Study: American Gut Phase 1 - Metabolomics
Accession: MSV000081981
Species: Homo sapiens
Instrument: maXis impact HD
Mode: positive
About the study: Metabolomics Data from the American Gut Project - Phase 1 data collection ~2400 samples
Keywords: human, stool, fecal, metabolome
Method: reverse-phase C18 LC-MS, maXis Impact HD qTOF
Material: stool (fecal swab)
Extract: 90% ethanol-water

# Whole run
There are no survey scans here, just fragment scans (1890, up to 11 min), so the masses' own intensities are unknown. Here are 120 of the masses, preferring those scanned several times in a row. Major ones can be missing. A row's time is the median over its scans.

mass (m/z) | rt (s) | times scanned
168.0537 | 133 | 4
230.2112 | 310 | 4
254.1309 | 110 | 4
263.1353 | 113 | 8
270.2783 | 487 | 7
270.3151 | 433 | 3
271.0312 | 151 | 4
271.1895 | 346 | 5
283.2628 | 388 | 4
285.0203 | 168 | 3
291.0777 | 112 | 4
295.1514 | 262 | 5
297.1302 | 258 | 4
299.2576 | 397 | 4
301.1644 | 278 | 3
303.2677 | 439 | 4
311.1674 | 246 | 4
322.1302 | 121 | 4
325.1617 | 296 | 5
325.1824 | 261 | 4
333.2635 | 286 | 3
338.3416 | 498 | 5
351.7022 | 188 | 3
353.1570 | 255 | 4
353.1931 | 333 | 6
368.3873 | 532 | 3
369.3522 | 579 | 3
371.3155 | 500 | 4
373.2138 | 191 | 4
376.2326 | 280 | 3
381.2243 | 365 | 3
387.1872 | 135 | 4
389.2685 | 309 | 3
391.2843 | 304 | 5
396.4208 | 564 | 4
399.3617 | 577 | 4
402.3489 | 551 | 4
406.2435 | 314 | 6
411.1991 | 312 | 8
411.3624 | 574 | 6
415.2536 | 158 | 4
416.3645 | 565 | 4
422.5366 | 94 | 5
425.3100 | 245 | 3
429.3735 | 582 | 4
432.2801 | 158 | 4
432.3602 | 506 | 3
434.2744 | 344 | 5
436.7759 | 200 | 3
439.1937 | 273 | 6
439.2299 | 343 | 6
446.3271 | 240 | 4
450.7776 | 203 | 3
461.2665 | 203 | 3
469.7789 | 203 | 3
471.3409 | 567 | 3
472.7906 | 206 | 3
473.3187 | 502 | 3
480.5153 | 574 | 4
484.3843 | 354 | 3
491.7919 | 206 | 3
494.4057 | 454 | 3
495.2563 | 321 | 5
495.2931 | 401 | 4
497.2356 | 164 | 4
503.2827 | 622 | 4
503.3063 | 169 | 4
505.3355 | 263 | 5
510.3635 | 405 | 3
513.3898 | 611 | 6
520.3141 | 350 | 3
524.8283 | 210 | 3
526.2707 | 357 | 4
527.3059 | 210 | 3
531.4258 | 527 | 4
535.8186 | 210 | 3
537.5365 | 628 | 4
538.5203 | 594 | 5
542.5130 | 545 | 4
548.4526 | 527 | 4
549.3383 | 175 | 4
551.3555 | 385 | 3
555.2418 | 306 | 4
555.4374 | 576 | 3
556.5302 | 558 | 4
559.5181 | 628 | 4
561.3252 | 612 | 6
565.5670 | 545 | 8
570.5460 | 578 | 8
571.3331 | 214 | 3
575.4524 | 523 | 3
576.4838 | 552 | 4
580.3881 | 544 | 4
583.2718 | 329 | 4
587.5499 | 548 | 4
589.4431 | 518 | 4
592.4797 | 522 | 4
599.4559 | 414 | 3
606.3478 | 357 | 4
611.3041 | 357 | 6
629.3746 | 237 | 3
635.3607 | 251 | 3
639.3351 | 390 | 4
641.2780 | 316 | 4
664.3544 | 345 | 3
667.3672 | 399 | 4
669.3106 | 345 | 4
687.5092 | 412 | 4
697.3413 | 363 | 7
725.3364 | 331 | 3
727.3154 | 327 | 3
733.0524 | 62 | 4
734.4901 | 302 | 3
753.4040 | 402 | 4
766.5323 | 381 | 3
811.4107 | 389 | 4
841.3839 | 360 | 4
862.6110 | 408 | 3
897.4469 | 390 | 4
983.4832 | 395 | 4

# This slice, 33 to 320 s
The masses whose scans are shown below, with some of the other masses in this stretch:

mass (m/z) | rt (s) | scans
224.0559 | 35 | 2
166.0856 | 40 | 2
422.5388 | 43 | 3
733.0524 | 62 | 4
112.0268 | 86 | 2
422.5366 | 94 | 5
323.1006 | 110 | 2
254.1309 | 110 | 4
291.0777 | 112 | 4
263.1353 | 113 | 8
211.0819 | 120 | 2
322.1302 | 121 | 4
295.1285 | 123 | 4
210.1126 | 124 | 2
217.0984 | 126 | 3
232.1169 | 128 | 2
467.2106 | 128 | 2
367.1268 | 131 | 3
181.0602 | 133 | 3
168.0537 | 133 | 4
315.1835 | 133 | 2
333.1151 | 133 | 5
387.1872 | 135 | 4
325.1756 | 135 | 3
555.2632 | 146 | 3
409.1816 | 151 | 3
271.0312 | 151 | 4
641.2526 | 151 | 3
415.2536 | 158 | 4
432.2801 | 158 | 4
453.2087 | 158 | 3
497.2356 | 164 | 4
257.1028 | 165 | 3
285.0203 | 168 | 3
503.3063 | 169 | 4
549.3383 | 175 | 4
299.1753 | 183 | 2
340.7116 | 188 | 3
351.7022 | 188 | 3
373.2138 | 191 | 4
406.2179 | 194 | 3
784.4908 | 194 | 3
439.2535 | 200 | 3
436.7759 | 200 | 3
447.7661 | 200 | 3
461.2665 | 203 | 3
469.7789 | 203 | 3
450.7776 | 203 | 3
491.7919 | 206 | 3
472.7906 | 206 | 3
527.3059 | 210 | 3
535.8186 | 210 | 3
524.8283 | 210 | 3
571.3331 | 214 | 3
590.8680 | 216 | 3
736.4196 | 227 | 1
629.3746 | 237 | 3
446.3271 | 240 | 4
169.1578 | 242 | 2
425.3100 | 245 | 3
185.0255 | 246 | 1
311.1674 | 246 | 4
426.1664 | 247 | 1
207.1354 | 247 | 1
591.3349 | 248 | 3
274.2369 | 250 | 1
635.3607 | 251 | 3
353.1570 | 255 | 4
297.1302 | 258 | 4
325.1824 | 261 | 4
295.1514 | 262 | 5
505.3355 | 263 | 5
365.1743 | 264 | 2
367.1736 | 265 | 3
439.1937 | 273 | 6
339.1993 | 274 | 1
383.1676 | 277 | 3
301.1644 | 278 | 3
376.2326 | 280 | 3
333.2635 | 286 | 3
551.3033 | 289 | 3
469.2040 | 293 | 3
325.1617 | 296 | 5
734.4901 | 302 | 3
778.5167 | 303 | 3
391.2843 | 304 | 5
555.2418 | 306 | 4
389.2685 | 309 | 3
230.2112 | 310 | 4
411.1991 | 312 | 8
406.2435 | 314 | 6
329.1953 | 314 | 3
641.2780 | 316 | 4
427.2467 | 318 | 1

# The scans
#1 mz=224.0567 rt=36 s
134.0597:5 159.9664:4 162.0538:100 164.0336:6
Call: Likely formula C10H9NO5 ([M+H]+, ion C10H10NO5+). This scan alone may not settle the call.
Peak formulas, by exact mass:
m/z 164.0336 C8H6NO3+ (C2H4O2 lost)
m/z 162.0538 C9H8NO2+ (CH2O3 lost)
m/z 134.0597 C8H8NO+ (C2H2O4 lost)
Candidates for C10H9NO5 [M+H]+, with the chance of each:
0.29 2,3-dihydro-3,5-dihydroxy-2-oxo-3-indoleacetic acid, O=C(O)CC1(O)C(=O)Nc2ccc(O)cc21
0.03 3-(2-carboxyethanimidoyl)-2-hydroxybenzoic acid, N=C(CC(=O)O)c1cccc(C(=O)O)c1O
0.68 other

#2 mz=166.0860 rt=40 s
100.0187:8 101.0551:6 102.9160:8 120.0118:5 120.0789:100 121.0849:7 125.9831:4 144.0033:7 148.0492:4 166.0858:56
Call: The ion is C9H12NO2+. This scan alone may not settle the call.

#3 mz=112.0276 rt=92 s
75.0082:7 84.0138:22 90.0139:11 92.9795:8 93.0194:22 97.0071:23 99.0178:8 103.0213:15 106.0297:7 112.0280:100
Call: Small ions: 99.0178 C3H3N2O2+. No formula scored well. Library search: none.

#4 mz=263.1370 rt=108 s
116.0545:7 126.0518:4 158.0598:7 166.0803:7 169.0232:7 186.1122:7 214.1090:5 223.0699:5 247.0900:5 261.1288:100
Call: Tentative composition C12H20N2NaO3+. This ion alone may not settle the call.

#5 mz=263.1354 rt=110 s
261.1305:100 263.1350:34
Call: Tentative composition C12H20N2NaO3+. This ion alone may not settle the call.

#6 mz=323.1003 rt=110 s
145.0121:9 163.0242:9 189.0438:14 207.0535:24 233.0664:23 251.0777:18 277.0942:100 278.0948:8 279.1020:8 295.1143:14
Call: Reads as metal adduct ion.

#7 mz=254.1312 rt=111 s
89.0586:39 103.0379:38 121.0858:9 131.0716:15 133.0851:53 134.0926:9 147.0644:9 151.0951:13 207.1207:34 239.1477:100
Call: No formula scored well. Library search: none.

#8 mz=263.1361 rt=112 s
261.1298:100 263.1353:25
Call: Tentative composition C12H20N2NaO3+. This ion alone may not settle the call.

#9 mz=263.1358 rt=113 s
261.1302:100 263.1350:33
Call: Tentative composition C12H20N2NaO3+. This ion alone may not settle the call.

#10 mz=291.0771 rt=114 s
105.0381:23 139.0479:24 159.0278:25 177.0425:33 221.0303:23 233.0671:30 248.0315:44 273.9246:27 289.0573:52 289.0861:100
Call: No formula scored well. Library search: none.

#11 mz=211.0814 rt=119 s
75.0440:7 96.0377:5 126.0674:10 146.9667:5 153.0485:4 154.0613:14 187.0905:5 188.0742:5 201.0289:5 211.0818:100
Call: Tentatively 1,3,7-trimethyluric acid, Cn1c(=O)c2c(nc(O)n2C)n(C)c1=O or a related isomer (C8H10N4O3, [M+H]+).

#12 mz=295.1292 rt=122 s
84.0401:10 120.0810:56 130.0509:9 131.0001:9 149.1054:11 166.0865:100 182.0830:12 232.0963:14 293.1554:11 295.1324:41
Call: Tentatively Glutamylphenylalanine, NC(CCC(=O)NC(Cc1ccccc1)C(=O)O)C(=O)O (C14H18N2O5, [M+H]+). Likely class: Carboxylic acids and derivatives.
Peak formulas, by exact mass:
m/z 232.0963 C13H14NO3+ (CH5NO2 lost)
m/z 182.0830 C12H10N2+•
m/z 166.0865 C9H12NO2+ (C5H7NO3 lost)
m/z 120.0810 C8H10N+ (C6H9NO5 lost)
Candidates for C14H18N2O5 [M+H]+, with the chance of each:
0.61 Glutamylphenylalanine, NC(CCC(=O)NC(Cc1ccccc1)C(=O)O)C(=O)O
0.39 other

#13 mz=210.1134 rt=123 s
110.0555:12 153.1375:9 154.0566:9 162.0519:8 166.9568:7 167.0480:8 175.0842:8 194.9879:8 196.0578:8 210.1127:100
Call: Tentative composition C11H16NO3+. This scan alone may not settle the call.

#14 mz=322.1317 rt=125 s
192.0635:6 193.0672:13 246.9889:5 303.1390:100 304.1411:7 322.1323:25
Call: Tentative composition C17H16N5O2+. This scan alone may not settle the call.

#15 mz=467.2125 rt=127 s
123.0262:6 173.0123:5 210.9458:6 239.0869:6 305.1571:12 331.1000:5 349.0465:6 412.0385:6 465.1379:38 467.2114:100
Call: No formula scored well. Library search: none.

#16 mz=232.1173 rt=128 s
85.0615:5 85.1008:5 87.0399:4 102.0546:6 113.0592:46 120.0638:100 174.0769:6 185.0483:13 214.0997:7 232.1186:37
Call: Tentative composition C10H18NO5+. This scan alone may not settle the call. Much of the strong signal is not assigned to this ion.

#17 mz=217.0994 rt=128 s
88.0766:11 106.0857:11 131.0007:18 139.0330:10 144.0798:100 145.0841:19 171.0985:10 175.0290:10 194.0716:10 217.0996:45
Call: Small ions: 106.0857 C4H12NO2+. No formula scored well. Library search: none.

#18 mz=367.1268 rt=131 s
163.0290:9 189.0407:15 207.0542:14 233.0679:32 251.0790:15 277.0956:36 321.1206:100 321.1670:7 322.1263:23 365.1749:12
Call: Tentative composition C20H19N2O5+. This scan alone may not settle the call.

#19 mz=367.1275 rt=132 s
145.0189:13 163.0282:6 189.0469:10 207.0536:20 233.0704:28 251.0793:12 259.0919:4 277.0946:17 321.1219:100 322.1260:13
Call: Tentative composition C20H19N2O5+. This scan alone may not settle the call.
Peak formulas, by exact mass:
m/z 321.1219 C19H17N2O3+ (CH2O2 lost)
m/z 277.0946 C14H15NO5+•
m/z 251.0793 C12H13NO5+•
m/z 233.0704 C15H9N2O+ (C5H10O4 lost)
m/z 207.0536 C13H7N2O+ (C7H12O4 lost)

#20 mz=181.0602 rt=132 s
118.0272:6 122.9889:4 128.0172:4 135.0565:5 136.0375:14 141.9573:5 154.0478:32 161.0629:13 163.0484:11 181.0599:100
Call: Tentative composition C8H9N2O3+.

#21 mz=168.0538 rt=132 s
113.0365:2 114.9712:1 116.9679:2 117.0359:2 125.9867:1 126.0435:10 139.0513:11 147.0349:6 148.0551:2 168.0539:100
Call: Mass differences fit C2H2O to 126.0435. No formula scored well. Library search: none.

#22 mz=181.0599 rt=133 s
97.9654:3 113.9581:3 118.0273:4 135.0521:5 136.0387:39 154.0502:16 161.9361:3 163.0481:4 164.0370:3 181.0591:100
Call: Likely formula C8H8N2O3 ([M+H]+, ion C8H9N2O3+). This scan alone may not settle the call.
Peak formulas, by exact mass:
m/z 181.0591 C8H9N2O3+ precursor
m/z 154.0502 C7H8NO3+ (HCN lost)
m/z 136.0387 C7H6NO2+ (CH3NO lost)

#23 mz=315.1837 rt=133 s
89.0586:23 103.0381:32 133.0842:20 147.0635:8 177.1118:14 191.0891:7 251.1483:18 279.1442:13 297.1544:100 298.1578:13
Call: Reads as magnesium adduct ion (MgC15H31O3S+).

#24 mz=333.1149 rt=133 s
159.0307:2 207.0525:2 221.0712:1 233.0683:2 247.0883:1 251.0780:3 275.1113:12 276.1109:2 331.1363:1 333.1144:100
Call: Tentative composition C12H22NaO9+. This scan alone may not settle the call.

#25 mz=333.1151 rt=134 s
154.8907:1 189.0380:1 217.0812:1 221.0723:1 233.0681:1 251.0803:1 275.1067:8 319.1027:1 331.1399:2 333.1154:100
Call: Tentative composition C12H22NaO9+. This scan alone may not settle the call.

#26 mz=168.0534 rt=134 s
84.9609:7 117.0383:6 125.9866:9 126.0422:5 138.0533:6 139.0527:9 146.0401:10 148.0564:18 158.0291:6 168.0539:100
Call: Mass differences fit C2H2O to 126.0422. No formula scored well. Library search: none.

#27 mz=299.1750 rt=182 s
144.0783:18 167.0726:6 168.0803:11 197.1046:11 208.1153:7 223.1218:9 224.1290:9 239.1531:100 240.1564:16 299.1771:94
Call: Mass differences fit C2H4O2 to 239.1531. Candidate ion formulas, none certain: C18H23N2O2+, score 0.52. Top candidate: [M+H]+ of C18H22N2O2. If C18H23N2O2+: fragment formulas: 239.1531 C16H19N2+, 223.1218 C15H15N2+, 168.0803 C12H10N+. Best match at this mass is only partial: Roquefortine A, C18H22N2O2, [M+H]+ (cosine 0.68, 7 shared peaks).

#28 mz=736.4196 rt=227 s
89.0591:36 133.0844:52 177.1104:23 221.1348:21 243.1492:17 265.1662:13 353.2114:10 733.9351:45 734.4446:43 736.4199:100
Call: Small ions: 89.0591 C4H9O2+. Often a marker: 89.0591 (polyethylene glycol unit); isomers are possible. No formula scored well. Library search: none.

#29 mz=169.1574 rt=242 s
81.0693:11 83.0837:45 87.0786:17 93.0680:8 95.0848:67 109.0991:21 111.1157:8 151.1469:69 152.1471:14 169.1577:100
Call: Tentative composition C11H21O+. May be an in-source fragment.
Peak formulas, by exact mass:
m/z 169.1577 C11H21O+ precursor
m/z 151.1469 C11H19+ (H2O lost)
m/z 111.1157 C8H15+ (C3H6O lost)
m/z 95.0848 C7H11+ (C4H10O lost)
m/z 81.0693 C6H9+ (C5H12O lost)

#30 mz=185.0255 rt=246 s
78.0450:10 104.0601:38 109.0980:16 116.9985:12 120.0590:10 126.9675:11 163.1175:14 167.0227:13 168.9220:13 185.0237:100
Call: No formula scored well. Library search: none.

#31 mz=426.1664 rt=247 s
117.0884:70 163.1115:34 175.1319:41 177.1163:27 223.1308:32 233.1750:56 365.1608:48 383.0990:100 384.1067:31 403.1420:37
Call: No formula scored well. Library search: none.

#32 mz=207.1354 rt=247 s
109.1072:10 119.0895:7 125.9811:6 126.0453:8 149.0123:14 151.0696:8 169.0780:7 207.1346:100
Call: The ion is C11H20NaO2+. This ion alone may not settle the call.

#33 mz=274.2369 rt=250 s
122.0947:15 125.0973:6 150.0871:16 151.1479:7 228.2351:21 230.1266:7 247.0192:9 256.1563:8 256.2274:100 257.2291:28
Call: Likely formula C15H31NO3 ([M+H]+, ion C15H32NO3+).
Peak formulas, by exact mass:
m/z 256.2274 C15H30NO2+ (H2O lost)
Candidates for C15H31NO3 [M+H]+, with the chance of each:
0.27 CCCCCCCCCCCNC(C(=O)O)C(C)O
0.73 other

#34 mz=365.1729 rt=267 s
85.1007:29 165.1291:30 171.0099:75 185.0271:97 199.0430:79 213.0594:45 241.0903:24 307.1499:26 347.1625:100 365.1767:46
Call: Mass differences fit H2O to 347.1625. Small ions: 85.1007 C6H13+. No formula scored well. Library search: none.

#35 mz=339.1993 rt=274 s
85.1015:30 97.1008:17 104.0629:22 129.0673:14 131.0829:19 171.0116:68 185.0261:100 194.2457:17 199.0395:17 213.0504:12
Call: Tentative composition C19H31O3S+.
Peak formulas, by exact mass:
m/z 185.0261 C8H9O3S+ (C11H22 lost)
m/z 171.0116 C7H7O3S+ (C12H24 lost)
m/z 97.1008 C7H13+
m/z 85.1015 C6H13+

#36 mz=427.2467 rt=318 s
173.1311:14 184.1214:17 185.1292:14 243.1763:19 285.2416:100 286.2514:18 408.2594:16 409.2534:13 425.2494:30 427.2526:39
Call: No formula scored well. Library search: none.

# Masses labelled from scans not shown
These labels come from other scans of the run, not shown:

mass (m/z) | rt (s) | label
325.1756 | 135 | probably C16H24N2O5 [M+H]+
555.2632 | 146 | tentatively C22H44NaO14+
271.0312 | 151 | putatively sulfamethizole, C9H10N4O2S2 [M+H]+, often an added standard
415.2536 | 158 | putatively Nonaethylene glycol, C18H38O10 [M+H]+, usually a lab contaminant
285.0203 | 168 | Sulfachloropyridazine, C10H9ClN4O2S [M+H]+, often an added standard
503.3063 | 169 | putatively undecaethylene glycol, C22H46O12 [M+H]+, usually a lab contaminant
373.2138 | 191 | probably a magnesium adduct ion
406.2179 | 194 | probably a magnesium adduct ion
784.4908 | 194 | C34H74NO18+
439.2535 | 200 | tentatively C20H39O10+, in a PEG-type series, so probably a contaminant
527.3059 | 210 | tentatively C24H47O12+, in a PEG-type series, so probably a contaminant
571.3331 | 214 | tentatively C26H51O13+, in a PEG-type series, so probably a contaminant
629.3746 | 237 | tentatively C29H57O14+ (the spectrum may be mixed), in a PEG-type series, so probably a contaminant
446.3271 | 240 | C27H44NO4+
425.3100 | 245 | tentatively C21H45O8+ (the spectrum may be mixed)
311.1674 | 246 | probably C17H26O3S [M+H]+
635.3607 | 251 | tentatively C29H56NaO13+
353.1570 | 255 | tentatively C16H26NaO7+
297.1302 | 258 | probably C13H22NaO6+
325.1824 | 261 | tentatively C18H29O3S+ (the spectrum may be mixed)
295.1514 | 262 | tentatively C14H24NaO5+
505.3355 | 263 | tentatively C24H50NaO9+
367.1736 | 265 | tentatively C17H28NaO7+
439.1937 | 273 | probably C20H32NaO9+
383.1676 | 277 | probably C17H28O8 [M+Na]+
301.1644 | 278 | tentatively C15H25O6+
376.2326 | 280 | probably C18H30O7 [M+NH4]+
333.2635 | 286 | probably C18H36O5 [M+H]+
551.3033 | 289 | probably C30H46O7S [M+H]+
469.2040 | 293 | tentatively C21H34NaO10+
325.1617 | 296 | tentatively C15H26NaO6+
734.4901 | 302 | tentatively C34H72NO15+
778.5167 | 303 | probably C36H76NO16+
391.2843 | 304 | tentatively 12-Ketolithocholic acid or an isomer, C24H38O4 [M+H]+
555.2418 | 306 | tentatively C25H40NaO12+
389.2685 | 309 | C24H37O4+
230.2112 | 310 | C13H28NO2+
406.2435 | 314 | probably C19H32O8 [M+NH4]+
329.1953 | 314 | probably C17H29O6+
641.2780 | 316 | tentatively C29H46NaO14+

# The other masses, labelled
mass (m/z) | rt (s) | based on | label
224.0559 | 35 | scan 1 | probably C10H9NO5 [M+H]+
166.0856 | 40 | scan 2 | probably C9H12NO2+
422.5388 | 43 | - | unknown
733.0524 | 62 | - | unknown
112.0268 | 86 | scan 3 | unknown
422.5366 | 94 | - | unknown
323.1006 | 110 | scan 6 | probably a metal adduct ion
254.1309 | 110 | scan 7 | unknown
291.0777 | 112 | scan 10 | unknown
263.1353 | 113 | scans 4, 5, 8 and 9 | tentatively C12H20N2NaO3+
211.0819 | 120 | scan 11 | tentatively 1,3,7-trimethyluric acid or an isomer, C8H10N4O3 [M+H]+
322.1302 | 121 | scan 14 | tentatively C17H16N5O2+
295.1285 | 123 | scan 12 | tentatively Glutamylphenylalanine, C14H18N2O5 [M+H]+
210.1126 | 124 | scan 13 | tentatively C11H16NO3+
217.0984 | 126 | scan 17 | unknown
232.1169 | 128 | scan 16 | tentatively C10H18NO5+ (the spectrum may be mixed)
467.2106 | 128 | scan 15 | unknown
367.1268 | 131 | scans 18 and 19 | tentatively C20H19N2O5+
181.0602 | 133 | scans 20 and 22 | probably C8H8N2O3 [M+H]+
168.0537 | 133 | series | likely an ethoxylated polymer, one of a series with steps of C2H4O
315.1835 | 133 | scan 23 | probably a magnesium adduct ion, in a PEG-type series, so probably a contaminant
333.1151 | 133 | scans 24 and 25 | tentatively C12H22NaO9+
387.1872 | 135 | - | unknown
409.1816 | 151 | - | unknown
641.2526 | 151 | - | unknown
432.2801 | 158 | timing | probably [M+NH4]+ of the molecule that gives 415.2536 (putatively Nonaethylene glycol), usually a lab contaminant
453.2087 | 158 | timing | probably [M+K]+ of the molecule that gives 415.2536 (putatively Nonaethylene glycol), usually a lab contaminant
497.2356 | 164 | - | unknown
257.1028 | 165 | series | likely an ethoxylated polymer, one of a series with steps of C2H4O
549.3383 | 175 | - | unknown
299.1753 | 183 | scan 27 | unknown
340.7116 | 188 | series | likely an ethoxylated polymer, one of a series with steps of C2H4O
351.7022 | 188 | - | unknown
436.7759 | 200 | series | likely an ethoxylated polymer, one of a series with steps of C2H4O
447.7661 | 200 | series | likely an ethoxylated polymer, one of a series with steps of C2H4O
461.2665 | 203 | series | likely an ethoxylated polymer, one of a series with steps of C2H4O
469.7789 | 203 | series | likely an ethoxylated polymer, one of a series with steps of C2H4O
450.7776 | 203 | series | likely an ethoxylated polymer, one of a series with steps of C2H4O
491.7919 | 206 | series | likely an ethoxylated polymer, one of a series with steps of C2H4O
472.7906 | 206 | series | likely an ethoxylated polymer, one of a series with steps of C2H4O
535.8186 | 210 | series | likely an ethoxylated polymer, one of a series with steps of C2H4O
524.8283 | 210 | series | likely an ethoxylated polymer, one of a series with steps of C2H4O
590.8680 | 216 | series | likely an ethoxylated polymer, one of a series with steps of C2H4O
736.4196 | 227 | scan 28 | unknown
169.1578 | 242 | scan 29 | tentatively C11H21O+
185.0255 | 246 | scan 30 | unknown
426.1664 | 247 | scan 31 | unknown
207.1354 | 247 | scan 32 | probably C11H20NaO2+
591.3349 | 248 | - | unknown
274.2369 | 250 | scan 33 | probably C15H31NO3 [M+H]+
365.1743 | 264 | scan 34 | unknown
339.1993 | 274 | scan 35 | tentatively C19H31O3S+
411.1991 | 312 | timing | probably [M+Na]+ of the molecule that gives 406.2435 (C19H32O8)
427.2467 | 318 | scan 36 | unknown

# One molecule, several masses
- At 158 s, 3 masses probably come from one molecule, putatively Nonaethylene glycol (C18H38O10), usually a lab contaminant: 415.2536 [M+H]+, 432.2801 [M+NH4]+ and 453.2087 [M+K]+.
- At 314 s, 2 masses probably come from one molecule, C19H32O8: 406.2435 [M+NH4]+ and 411.1991 [M+Na]+.